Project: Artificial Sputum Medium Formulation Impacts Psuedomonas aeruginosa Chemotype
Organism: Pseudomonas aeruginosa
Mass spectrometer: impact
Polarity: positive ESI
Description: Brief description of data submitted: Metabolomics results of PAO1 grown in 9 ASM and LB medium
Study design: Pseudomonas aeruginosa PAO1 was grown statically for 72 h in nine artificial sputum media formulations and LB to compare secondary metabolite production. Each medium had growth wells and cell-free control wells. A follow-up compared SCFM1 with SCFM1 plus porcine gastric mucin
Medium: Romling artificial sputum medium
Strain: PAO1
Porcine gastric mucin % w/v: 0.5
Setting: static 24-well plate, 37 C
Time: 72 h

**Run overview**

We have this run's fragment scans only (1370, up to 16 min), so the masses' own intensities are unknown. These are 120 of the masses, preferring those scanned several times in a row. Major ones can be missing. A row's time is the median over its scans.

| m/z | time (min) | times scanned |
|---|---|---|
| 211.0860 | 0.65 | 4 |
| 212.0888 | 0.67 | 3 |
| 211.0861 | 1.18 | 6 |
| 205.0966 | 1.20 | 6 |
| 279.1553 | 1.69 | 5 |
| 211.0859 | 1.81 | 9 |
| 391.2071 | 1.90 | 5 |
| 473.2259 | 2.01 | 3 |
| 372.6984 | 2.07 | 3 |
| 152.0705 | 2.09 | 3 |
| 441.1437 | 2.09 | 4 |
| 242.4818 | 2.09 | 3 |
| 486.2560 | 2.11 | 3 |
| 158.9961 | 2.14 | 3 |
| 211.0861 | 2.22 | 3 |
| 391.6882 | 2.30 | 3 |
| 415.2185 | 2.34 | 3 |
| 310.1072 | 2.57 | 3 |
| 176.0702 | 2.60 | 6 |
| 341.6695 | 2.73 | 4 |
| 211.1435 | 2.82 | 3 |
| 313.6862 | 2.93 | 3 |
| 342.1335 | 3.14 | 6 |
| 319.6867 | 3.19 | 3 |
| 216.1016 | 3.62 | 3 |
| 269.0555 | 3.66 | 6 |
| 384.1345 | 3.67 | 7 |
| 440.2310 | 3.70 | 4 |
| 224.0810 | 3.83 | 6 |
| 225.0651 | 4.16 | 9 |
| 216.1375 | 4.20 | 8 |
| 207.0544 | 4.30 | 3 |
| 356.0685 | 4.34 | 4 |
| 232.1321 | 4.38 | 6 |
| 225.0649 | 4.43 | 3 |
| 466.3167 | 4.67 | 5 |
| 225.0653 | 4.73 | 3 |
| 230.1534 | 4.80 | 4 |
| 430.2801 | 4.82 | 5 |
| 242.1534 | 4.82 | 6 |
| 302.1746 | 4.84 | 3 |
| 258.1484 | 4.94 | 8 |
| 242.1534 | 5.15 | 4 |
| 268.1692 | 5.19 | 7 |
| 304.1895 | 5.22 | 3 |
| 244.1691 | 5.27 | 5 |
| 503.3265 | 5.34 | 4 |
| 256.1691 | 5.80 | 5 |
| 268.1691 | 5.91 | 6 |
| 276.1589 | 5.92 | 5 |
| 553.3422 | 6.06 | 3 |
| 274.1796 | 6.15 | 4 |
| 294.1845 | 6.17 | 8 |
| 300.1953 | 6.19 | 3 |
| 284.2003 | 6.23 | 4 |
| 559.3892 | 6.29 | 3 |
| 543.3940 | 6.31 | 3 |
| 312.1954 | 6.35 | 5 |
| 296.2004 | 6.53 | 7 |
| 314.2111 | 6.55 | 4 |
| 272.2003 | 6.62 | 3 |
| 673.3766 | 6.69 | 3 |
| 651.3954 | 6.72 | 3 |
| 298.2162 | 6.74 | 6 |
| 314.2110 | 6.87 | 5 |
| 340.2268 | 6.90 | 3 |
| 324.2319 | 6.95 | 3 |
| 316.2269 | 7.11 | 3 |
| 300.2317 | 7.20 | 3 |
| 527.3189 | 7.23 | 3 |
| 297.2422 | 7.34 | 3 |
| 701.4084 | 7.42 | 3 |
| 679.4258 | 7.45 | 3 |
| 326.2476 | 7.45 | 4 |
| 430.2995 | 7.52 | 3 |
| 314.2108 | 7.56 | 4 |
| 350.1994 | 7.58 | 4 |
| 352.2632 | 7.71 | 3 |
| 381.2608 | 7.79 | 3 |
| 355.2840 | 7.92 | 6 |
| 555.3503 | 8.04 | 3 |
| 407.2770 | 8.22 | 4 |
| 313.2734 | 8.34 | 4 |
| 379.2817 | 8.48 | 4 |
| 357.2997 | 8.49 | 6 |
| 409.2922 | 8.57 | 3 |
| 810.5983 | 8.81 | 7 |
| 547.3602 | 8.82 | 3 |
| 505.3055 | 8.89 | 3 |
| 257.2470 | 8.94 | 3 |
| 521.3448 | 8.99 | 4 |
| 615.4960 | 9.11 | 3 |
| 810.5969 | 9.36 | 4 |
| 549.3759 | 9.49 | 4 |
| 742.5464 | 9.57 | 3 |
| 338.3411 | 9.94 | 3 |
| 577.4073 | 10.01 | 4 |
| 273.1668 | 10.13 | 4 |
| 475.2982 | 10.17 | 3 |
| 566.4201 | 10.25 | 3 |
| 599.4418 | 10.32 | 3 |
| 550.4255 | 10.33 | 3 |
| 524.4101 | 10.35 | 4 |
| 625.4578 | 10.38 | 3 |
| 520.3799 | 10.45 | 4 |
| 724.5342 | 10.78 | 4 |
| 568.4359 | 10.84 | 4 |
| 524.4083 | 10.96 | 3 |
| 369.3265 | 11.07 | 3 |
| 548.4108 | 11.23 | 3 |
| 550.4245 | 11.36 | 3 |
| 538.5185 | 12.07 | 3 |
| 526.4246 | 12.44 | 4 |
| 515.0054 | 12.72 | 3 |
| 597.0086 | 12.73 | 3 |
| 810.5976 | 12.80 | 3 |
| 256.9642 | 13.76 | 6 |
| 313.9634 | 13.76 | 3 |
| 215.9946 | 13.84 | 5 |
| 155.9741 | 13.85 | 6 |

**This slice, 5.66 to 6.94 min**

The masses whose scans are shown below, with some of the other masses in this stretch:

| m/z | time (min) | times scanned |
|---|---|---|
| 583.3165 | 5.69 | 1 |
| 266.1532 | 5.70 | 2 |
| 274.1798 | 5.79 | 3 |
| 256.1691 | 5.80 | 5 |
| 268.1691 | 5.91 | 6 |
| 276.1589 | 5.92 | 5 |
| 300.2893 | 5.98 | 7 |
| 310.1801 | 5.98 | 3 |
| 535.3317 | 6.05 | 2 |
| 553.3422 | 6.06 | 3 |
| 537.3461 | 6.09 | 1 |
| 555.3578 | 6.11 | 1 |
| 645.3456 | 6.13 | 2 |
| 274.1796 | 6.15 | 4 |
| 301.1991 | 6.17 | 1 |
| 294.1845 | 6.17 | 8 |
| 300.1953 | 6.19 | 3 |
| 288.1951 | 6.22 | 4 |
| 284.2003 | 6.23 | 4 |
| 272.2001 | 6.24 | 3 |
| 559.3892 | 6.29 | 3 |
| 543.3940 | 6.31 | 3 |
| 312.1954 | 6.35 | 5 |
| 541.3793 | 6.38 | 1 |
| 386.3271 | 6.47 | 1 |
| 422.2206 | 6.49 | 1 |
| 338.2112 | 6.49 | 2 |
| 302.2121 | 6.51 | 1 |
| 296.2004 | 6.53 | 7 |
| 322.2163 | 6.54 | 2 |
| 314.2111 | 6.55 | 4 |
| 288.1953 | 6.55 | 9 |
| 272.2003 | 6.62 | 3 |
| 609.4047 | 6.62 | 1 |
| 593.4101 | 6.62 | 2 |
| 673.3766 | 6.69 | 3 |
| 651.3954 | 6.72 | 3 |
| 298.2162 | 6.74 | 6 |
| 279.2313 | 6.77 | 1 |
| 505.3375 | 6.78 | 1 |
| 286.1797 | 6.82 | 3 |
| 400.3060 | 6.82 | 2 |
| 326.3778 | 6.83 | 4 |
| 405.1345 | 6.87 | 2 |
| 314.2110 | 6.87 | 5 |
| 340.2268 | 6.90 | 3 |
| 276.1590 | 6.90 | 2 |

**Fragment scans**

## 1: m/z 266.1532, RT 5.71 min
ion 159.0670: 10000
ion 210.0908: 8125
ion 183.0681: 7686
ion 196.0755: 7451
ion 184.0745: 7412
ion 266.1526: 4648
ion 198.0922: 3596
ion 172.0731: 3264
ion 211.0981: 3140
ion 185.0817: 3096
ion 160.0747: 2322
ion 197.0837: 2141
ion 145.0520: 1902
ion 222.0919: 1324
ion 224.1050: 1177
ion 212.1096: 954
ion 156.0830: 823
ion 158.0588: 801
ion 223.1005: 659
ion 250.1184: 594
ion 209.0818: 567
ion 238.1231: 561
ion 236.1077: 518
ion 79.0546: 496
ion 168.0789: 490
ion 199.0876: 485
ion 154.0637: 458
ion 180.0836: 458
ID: Level 4: C18H19NO | [M+H]+.
Fragment ions:
m/z 266.1526 C18H20NO+ (precursor)
m/z 238.1231 C16H16NO+
m/z 236.1077 C16H14NO+
m/z 222.0919 C15H12NO+
m/z 211.0981 C14H13NO+•
m/z 210.0908 C14H12NO+
m/z 197.0837 C13H11NO+•
m/z 196.0755 C13H10NO+
m/z 183.0681 C12H9NO+•
m/z 160.0747 C10H10NO+
m/z 159.0670 C10H9NO+•
m/z 158.0588 C10H8NO+
m/z 145.0520 C9H7NO+•
m/z 79.0546 C6H7+

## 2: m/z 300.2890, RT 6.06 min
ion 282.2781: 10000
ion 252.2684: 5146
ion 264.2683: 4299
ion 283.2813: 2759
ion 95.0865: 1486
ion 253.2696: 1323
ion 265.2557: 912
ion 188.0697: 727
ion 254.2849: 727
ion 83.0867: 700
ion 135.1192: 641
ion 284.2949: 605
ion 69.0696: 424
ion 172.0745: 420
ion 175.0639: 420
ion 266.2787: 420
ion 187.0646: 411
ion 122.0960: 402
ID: C18H38NO2+; most likely C18H37NO2 as [M+H]+. No structure assigned.
Fragment ions:
m/z 282.2781 C18H36NO+
m/z 264.2683 C18H34N+
m/z 254.2849 C17H36N+
m/z 252.2684 C17H34N+
m/z 122.0960 C8H12N+
m/z 69.0696 C5H9+

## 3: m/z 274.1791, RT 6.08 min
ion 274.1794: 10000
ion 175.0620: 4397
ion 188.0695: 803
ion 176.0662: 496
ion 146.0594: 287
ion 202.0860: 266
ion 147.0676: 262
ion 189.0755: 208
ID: C17H24NO2+; most likely C17H23NO2 as [M+H]+. No structure assigned. Class: Quinolines and derivatives.
Fragment ions:
m/z 274.1794 C17H24NO2+ (precursor)
m/z 202.0860 C12H12NO2+
m/z 188.0695 C11H10NO2+
m/z 175.0620 C10H9NO2+•
m/z 146.0594 C9H8NO+
Structure candidates for C17H23NO2 [M+H]+, most likely first:
3-hydroxy-2-octyl-1H-quinolin-4-one, CCCCCCCCc1nc2ccccc2c(O)c1O (in silico): 0.10
CCCCCCCc1[nH]c2ccccc2c(=O)c1OC (in silico): 0.03
not listed: 0.87

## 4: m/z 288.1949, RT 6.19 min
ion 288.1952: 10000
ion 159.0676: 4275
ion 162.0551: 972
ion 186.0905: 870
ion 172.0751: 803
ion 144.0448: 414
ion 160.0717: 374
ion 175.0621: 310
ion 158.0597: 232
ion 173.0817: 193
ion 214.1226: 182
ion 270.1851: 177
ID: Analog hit: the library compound | CCCCCCCCCc1c(C)c(O)c2ccccc2[n+]1[O-] | [M+H]+ | delta -14.0157 | -CH2. So [M+H]+ of C18H25NO2. Suggests one CH2 fewer (demethylated form or lower homolog). The link is tentative.
Fragment ions:
m/z 288.1952 C18H26NO2+ (precursor)
m/z 270.1851 C18H24NO+
m/z 214.1226 C14H16NO+
m/z 186.0905 C12H12NO+
m/z 172.0751 C11H10NO+
m/z 162.0551 C9H8NO2+
m/z 159.0676 C10H9NO+•
m/z 158.0597 C10H8NO+
m/z 144.0448 C9H6NO+

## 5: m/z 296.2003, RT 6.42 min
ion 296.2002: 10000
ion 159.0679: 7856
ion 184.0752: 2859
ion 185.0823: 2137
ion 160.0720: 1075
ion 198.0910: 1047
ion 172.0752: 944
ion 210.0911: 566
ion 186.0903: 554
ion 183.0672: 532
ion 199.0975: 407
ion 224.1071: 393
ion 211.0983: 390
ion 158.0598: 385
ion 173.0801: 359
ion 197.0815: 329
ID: Precursor ion composition C20H26NO+; no structure assigned.
Fragment ions:
m/z 296.2002 C20H26NO+ (precursor)
m/z 224.1071 C15H14NO+
m/z 210.0911 C14H12NO+
m/z 198.0910 C13H12NO+
m/z 186.0903 C12H12NO+
m/z 185.0823 C12H11NO+•
m/z 184.0752 C12H10NO+
m/z 172.0752 C11H10NO+
m/z 159.0679 C10H9NO+•
m/z 158.0598 C10H8NO+

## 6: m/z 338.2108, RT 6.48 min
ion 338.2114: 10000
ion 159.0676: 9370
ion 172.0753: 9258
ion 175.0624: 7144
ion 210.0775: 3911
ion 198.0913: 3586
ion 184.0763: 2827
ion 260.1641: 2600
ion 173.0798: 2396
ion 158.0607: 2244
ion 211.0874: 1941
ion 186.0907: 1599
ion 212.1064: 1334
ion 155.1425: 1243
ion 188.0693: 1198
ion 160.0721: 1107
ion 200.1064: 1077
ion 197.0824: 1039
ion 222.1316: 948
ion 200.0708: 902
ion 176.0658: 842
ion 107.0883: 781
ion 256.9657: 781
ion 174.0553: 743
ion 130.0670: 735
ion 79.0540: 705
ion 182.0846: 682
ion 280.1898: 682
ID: Formula C22H27NO2 ([M+H]+), rings plus double bonds: 10. No structure assigned.
Fragment ions:
m/z 338.2114 C22H28NO2+ (precursor)
m/z 260.1641 C16H22NO2+
m/z 212.1064 C14H14NO+
m/z 200.1064 C13H14NO+
m/z 200.0708 C12H10NO2+
m/z 198.0913 C13H12NO+
m/z 197.0824 C13H11NO+•
m/z 188.0693 C11H10NO2+
m/z 186.0907 C12H12NO+
m/z 184.0763 C12H10NO+
m/z 175.0624 C10H9NO2+•
m/z 174.0553 C10H8NO2+
m/z 172.0753 C11H10NO+
m/z 159.0676 C10H9NO+•
m/z 155.1425 C10H19O+
m/z 79.0540 C6H7+

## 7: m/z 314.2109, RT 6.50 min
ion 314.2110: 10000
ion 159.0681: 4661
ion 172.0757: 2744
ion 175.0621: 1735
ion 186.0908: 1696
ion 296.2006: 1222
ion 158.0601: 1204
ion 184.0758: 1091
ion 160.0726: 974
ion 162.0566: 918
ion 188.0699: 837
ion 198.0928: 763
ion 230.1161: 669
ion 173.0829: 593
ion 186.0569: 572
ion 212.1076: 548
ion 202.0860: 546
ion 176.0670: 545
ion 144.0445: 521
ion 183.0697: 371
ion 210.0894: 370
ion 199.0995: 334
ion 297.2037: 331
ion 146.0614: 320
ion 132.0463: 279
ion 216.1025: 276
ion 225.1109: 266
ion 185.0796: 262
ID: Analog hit: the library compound | CCCCCC=CCc1c(C)c(O)c2ccccc2[n+]1[O-] | [M+H]+ | delta +28.0313 | +C2H4. That gives C20H27NO2 ([M+H]+). The link is tentative.
Fragment ions:
m/z 314.2110 C20H28NO2+ (precursor)
m/z 296.2006 C20H26NO+
m/z 230.1161 C14H16NO2+
m/z 216.1025 C13H14NO2+
m/z 212.1076 C14H14NO+
m/z 202.0860 C12H12NO2+
m/z 188.0699 C11H10NO2+
m/z 186.0908 C12H12NO+
m/z 184.0758 C12H10NO+
m/z 175.0621 C10H9NO2+•
m/z 173.0829 C11H11NO+•
m/z 172.0757 C11H10NO+
m/z 159.0681 C10H9NO+•
m/z 158.0601 C10H8NO+
m/z 144.0445 C9H6NO+

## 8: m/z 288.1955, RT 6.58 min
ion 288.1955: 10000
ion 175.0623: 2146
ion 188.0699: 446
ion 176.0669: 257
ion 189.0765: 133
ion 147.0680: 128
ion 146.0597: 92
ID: The ion is C18H26NO2+. Class: Quinolines and derivatives.
Fragment ions:
m/z 288.1955 C18H26NO2+ (precursor)
m/z 188.0699 C11H10NO2+
m/z 175.0623 C10H9NO2+•
m/z 146.0597 C9H8NO+

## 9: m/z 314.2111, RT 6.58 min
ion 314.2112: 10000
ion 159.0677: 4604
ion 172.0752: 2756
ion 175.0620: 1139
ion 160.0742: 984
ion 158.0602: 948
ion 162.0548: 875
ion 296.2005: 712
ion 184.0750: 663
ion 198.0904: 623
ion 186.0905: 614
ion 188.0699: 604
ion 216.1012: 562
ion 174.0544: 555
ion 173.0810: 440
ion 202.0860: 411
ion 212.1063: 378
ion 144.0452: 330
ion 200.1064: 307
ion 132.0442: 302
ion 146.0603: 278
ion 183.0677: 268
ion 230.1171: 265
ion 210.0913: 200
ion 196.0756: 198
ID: Level 3: related to the [M+H]+ ion of a known compound, CCCCCC=CCc1c(C)c(O)c2ccccc2[n+]1[O-], with +C2H4 (+28.0313 Da). So [M+H]+ of C20H27NO2. The formula is firmer than the structure.
Fragment ions:
m/z 314.2112 C20H28NO2+ (precursor)
m/z 296.2005 C20H26NO+
m/z 230.1171 C14H16NO2+
m/z 216.1012 C13H14NO2+
m/z 212.1063 C14H14NO+
m/z 202.0860 C12H12NO2+
m/z 200.1064 C13H14NO+
m/z 198.0904 C13H12NO+
m/z 188.0699 C11H10NO2+
m/z 186.0905 C12H12NO+
m/z 184.0750 C12H10NO+
m/z 175.0620 C10H9NO2+•
m/z 174.0544 C10H8NO2+
m/z 172.0752 C11H10NO+
m/z 162.0548 C9H8NO2+
m/z 159.0677 C10H9NO+•
m/z 158.0602 C10H8NO+
m/z 146.0603 C9H8NO+
m/z 132.0442 C8H6NO+

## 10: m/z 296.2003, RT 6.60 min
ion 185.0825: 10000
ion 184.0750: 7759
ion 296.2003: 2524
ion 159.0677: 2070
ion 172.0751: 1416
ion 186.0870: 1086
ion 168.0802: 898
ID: Elutes with scan 7, and the two masses fit one molecule, C20H27NO2, as [M+H]+ there and [M+H-H2O]+ here. The ion is then C20H26NO+.
Fragment ions:
m/z 296.2003 C20H26NO+ (precursor)
m/z 185.0825 C12H11NO+•
m/z 184.0750 C12H10NO+
m/z 172.0751 C11H10NO+
m/z 168.0802 C12H10N+
m/z 159.0677 C10H9NO+•

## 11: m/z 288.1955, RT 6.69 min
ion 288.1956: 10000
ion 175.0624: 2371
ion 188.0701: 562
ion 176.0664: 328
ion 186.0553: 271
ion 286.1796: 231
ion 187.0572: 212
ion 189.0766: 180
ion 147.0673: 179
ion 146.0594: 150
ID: The ion is C18H26NO2+. Class: Quinolines and derivatives.
Fragment ions:
m/z 288.1956 C18H26NO2+ (precursor)
m/z 188.0701 C11H10NO2+
m/z 175.0624 C10H9NO2+•
m/z 146.0594 C9H8NO+

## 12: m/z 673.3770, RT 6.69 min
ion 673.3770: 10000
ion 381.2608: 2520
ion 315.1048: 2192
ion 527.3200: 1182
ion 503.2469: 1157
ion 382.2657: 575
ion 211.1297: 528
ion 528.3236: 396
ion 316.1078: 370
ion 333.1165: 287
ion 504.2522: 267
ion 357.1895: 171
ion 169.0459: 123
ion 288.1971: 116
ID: [M+Na]+ of C32H58O13; a weak lead is Rha-Rha-C10-C10, CCCCCCCC(CC(=O)O)OC(=O)CC(CCCCCCC)OC1OC(C)C(O)C(O)C1OC1OC(C)C(O)C(O)C1O or something close to it. Class: Fatty Acyls.
Fragment ions:
m/z 673.3770 C32H58NaO13+ (precursor)
m/z 381.2608 C20H38NaO5+
m/z 357.1895 C18H29O7+
m/z 315.1048 C12H20NaO8+
m/z 211.1297 C10H20NaO3+
m/z 169.0459 C6H10NaO4+

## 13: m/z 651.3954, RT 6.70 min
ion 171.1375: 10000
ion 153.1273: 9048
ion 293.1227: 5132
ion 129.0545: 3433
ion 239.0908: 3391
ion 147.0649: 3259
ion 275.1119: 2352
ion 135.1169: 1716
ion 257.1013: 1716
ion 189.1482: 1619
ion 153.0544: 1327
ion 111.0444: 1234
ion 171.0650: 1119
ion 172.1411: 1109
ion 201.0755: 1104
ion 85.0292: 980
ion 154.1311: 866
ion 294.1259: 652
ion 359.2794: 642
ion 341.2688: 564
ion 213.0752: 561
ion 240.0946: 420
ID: Appears at about the same time as scan 12, and the two masses fit one molecule, C32H58O13, as [M+Na]+ there and [M+H]+ here. That would make the ion C32H59O13+.
Fragment ions:
m/z 359.2794 C20H39O5+
m/z 341.2688 C20H37O4+
m/z 293.1227 C12H21O8+
m/z 275.1119 C12H19O7+
m/z 257.1013 C12H17O6+
m/z 239.0908 C12H15O5+
m/z 213.0752 C10H13O5+
m/z 201.0755 C9H13O5+
m/z 189.1482 C10H21O3+
m/z 171.1375 C10H19O2+
m/z 171.0650 C8H11O4+
m/z 153.1273 C10H17O+
m/z 153.0544 C8H9O3+
m/z 147.0649 C6H11O4+
m/z 135.1169 C10H15+
m/z 129.0545 C6H9O3+
m/z 111.0444 C6H7O2+
m/z 85.0292 C4H5O2+
Structure candidates for C32H58O13 [M+H]+, most likely first:
Rha-Rha-C10-C10, CCCCCCCC(CC(=O)O)OC(=O)CC(CCCCCCC)OC1OC(C)C(O)C(O)C1OC1OC(C)C(O)C(O)C1O: 0.49
CCCCCCCC(CC(=O)O)OC(=O)CC(CCCCCCC)OC1OC(C)C(O)C(OC2OC(C)C(O)C(O)C2O)C1O: 0.08
not listed: 0.43

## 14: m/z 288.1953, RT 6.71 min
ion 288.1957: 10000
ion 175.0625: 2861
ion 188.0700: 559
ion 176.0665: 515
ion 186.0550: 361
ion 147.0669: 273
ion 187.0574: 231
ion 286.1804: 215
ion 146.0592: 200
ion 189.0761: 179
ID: The ion is C18H26NO2+. Class: Quinolines and derivatives.
Fragment ions:
m/z 288.1957 C18H26NO2+ (precursor)
m/z 188.0700 C11H10NO2+
m/z 175.0625 C10H9NO2+•
m/z 146.0592 C9H8NO+

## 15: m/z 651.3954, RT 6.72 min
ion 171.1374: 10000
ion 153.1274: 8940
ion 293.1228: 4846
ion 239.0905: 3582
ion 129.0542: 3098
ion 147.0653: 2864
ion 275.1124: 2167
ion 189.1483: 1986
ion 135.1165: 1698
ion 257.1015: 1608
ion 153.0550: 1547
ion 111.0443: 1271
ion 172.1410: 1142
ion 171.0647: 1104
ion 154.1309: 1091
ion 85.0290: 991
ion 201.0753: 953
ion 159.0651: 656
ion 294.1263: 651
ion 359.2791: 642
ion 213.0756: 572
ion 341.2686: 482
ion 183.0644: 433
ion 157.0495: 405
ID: Appears at about the same time as scan 12, and together they fit one molecule, C32H58O13, as [M+Na]+ there and [M+H]+ here. That would make the ion C32H59O13+.
Fragment ions:
m/z 359.2791 C20H39O5+
m/z 341.2686 C20H37O4+
m/z 293.1228 C12H21O8+
m/z 275.1124 C12H19O7+
m/z 257.1015 C12H17O6+
m/z 239.0905 C12H15O5+
m/z 213.0756 C10H13O5+
m/z 201.0753 C9H13O5+
m/z 189.1483 C10H21O3+
m/z 183.0644 C9H11O4+
m/z 171.1374 C10H19O2+
m/z 171.0647 C8H11O4+
m/z 159.0651 C7H11O4+
m/z 157.0495 C7H9O4+
m/z 153.1274 C10H17O+
m/z 153.0550 C8H9O3+
m/z 147.0653 C6H11O4+
m/z 135.1165 C10H15+
m/z 129.0542 C6H9O3+
m/z 111.0443 C6H7O2+
m/z 85.0290 C4H5O2+
Structure candidates for C32H58O13 [M+H]+, most likely first:
Rha-Rha-C10-C10, CCCCCCCC(CC(=O)O)OC(=O)CC(CCCCCCC)OC1OC(C)C(O)C(O)C1OC1OC(C)C(O)C(O)C1O: 0.49
CCCCCCCC(CC(=O)O)OC(=O)CC(CCCCCCC)OC1OC(C)C(O)C(OC2OC(C)C(O)C(O)C2O)C1O: 0.08
not listed: 0.43

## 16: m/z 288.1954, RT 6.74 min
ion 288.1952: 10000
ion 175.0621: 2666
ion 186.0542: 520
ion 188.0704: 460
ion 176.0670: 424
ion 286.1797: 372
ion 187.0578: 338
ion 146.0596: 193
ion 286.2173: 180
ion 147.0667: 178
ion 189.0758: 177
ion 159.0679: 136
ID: The ion is C18H26NO2+. Class: Quinolines and derivatives.
Fragment ions:
m/z 288.1952 C18H26NO2+ (precursor)
m/z 188.0704 C11H10NO2+
m/z 175.0621 C10H9NO2+•
m/z 146.0596 C9H8NO+

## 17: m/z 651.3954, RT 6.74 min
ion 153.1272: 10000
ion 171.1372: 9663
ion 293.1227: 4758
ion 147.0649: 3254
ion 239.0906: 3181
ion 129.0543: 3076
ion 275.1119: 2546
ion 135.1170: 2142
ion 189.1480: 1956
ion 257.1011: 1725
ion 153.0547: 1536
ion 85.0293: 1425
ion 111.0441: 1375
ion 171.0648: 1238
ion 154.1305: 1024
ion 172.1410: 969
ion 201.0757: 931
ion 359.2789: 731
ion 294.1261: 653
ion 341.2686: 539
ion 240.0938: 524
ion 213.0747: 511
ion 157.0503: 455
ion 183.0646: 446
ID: Elutes with scan 12, and together they fit one molecule, C32H58O13, as [M+Na]+ there and [M+H]+ here. That would make the ion C32H59O13+.
Fragment ions:
m/z 359.2789 C20H39O5+
m/z 341.2686 C20H37O4+
m/z 293.1227 C12H21O8+
m/z 275.1119 C12H19O7+
m/z 257.1011 C12H17O6+
m/z 239.0906 C12H15O5+
m/z 213.0747 C10H13O5+
m/z 201.0757 C9H13O5+
m/z 189.1480 C10H21O3+
m/z 183.0646 C9H11O4+
m/z 171.1372 C10H19O2+
m/z 171.0648 C8H11O4+
m/z 153.1272 C10H17O+
m/z 153.0547 C8H9O3+
m/z 147.0649 C6H11O4+
m/z 135.1170 C10H15+
m/z 129.0543 C6H9O3+
m/z 111.0441 C6H7O2+
Structure candidates for C32H58O13 [M+H]+, most likely first:
Rha-Rha-C10-C10, CCCCCCCC(CC(=O)O)OC(=O)CC(CCCCCCC)OC1OC(C)C(O)C(O)C1OC1OC(C)C(O)C(O)C1O: 0.49
CCCCCCCC(CC(=O)O)OC(=O)CC(CCCCCCC)OC1OC(C)C(O)C(OC2OC(C)C(O)C(O)C2O)C1O: 0.08
not listed: 0.43

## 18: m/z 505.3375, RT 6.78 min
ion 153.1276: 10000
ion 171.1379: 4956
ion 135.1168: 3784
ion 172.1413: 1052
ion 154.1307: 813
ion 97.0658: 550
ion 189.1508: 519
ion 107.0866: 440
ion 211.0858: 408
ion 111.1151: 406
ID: Putatively Rha-C10-C10 (C26H48O9, [M+H]+): CCCCCCCC(CC(=O)O)OC(=O)CC(CCCCCCC)OC1OC(C)C(O)C(O)C1O A positional isomer or stereoisomer could give the same spectrum. Compound class: Lipids and lipid-like molecules / Fatty Acyls.
Fragment ions:
m/z 171.1379 C10H19O2+
m/z 153.1276 C10H17O+
m/z 135.1168 C10H15+

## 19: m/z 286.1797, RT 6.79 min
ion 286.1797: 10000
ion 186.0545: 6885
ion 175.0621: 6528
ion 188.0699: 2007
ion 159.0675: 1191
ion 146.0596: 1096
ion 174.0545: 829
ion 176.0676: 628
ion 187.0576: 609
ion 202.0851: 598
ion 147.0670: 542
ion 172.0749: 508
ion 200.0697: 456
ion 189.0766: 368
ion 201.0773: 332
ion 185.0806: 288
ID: C18H24NO2+; most likely C18H23NO2 as [M+H]+. No structure assigned. Class: Quinolines and derivatives.
Fragment ions:
m/z 286.1797 C18H24NO2+ (precursor)
m/z 202.0851 C12H12NO2+
m/z 200.0697 C12H10NO2+
m/z 188.0699 C11H10NO2+
m/z 186.0545 C11H8NO2+
m/z 175.0621 C10H9NO2+•
m/z 174.0545 C10H8NO2+
m/z 172.0749 C11H10NO+
m/z 159.0675 C10H9NO+•
m/z 146.0596 C9H8NO+

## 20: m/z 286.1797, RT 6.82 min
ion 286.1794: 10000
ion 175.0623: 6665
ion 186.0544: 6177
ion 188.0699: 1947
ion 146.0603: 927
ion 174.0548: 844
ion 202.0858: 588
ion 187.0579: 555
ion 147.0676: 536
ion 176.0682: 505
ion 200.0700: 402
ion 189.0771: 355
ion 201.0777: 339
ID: C18H24NO2+; most likely C18H23NO2 as [M+H]+. No structure assigned. Class: Quinolines and derivatives.
Fragment ions:
m/z 286.1794 C18H24NO2+ (precursor)
m/z 202.0858 C12H12NO2+
m/z 200.0700 C12H10NO2+
m/z 188.0699 C11H10NO2+
m/z 186.0544 C11H8NO2+
m/z 175.0623 C10H9NO2+•
m/z 174.0548 C10H8NO2+
m/z 146.0603 C9H8NO+

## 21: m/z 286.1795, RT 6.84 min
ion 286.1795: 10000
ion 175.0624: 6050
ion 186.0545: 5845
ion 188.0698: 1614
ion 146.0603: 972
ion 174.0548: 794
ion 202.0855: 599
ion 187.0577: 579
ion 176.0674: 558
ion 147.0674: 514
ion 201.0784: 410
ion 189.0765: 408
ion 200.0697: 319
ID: C18H24NO2+; most likely C18H23NO2 as [M+H]+. No structure assigned. Class: Quinolines and derivatives.
Fragment ions:
m/z 286.1795 C18H24NO2+ (precursor)
m/z 202.0855 C12H12NO2+
m/z 200.0697 C12H10NO2+
m/z 188.0698 C11H10NO2+
m/z 186.0545 C11H8NO2+
m/z 175.0624 C10H9NO2+•
m/z 174.0548 C10H8NO2+
m/z 146.0603 C9H8NO+

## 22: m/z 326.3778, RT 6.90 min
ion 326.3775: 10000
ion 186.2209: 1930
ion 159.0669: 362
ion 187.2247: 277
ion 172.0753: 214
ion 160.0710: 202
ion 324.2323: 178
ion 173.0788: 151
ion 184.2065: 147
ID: Didecyl-dimethylammonium, CCCCCCCCCC[N+](C)(C)CCCCCCCCCC or a close isomer (C22H48N, [M]+). Class: Organonitrogen compounds.
Fragment ions:
m/z 326.3775 C22H48N+ (precursor)
m/z 186.2209 C12H28N+
m/z 184.2065 C12H26N+

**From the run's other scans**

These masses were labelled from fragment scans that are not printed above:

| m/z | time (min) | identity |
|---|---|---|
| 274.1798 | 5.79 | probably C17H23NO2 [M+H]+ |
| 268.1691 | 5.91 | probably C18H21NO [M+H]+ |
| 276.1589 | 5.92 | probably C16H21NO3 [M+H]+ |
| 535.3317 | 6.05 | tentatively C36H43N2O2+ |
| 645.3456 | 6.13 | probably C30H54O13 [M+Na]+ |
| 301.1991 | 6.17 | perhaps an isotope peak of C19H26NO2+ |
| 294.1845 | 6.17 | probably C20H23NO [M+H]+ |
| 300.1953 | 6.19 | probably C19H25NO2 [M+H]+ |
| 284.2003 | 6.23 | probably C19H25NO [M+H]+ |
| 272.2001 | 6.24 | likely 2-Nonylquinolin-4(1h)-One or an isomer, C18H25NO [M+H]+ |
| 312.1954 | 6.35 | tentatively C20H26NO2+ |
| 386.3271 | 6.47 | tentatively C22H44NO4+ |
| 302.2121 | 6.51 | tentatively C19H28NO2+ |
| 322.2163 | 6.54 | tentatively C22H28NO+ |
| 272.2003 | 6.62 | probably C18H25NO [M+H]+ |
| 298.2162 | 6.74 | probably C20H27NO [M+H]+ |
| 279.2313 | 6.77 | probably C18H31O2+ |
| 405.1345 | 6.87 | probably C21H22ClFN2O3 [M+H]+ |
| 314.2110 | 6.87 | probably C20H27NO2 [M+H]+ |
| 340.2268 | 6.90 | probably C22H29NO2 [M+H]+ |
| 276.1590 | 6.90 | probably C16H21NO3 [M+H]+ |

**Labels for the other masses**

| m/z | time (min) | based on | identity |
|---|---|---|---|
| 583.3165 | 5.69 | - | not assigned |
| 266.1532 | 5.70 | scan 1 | probably C18H19NO [M+H]+ |
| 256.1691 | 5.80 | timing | probably [M+H-H2O]+ of the molecule that gives 274.1798 (C17H23NO2) |
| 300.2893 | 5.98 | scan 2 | probably C18H37NO2 [M+H]+ |
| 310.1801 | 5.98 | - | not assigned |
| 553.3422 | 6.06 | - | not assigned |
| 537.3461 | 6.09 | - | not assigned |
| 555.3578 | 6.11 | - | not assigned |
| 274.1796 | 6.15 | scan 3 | probably C17H23NO2 [M+H]+ |
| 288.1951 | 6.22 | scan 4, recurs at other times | probably C18H25NO2 [M+H]+ (perhaps background, or a peak's tail) |
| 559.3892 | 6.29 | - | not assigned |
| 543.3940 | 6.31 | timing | probably [2M+H]+ of the molecule that gives 272.2001 (likely 2-Nonylquinolin-4(1h)-One or an isomer) |
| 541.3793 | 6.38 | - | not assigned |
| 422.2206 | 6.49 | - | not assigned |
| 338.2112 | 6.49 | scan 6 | probably C22H27NO2 [M+H]+ |
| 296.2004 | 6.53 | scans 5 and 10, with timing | probably [M+H-H2O]+ of the molecule that gives 314.2111 (C20H27NO2) |
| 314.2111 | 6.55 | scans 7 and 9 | probably C20H27NO2 [M+H]+ |
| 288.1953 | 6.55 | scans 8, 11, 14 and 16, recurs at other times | C18H26NO2+ (perhaps background, or a peak's tail) |
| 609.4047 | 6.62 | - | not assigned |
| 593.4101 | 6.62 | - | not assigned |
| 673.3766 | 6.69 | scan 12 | tentatively Rha-Rha-C10-C10 or an isomer, C32H58O13 [M+Na]+ |
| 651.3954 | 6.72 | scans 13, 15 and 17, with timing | probably [M+H]+ of the molecule that gives 673.3766 (tentatively Rha-Rha-C10-C10 or an isomer) |
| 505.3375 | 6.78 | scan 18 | putatively Rha-C10-C10 or an isomer, C26H48O9 [M+H]+ |
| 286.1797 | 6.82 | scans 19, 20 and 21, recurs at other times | probably C18H23NO2 [M+H]+ (perhaps background, or a peak's tail) |
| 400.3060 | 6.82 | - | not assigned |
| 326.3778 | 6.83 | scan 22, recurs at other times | Didecyl-dimethylammonium or an isomer, C22H48N [M]+, usually a lab contaminant (perhaps background, or a peak's tail) |

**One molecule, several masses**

- At 5.79 min, 2 masses probably come from one molecule, C17H23NO2: 274.1798 [M+H]+ and 256.1691 [M+H-H2O]+.
- At 6.24 min, 2 masses probably come from one molecule, likely 2-Nonylquinolin-4(1h)-One or an isomer (C18H25NO): 272.2001 [M+H]+ and 543.3940 [2M+H]+.
- At 6.55 min, 2 masses probably come from one molecule, C20H27NO2: 314.2111 [M+H]+ and 296.2004 [M+H-H2O]+.
- At 6.69 min, 2 masses probably come from one molecule, tentatively Rha-Rha-C10-C10 or an isomer (C32H58O13): 673.3766 [M+Na]+ and 651.3954 [M+H]+.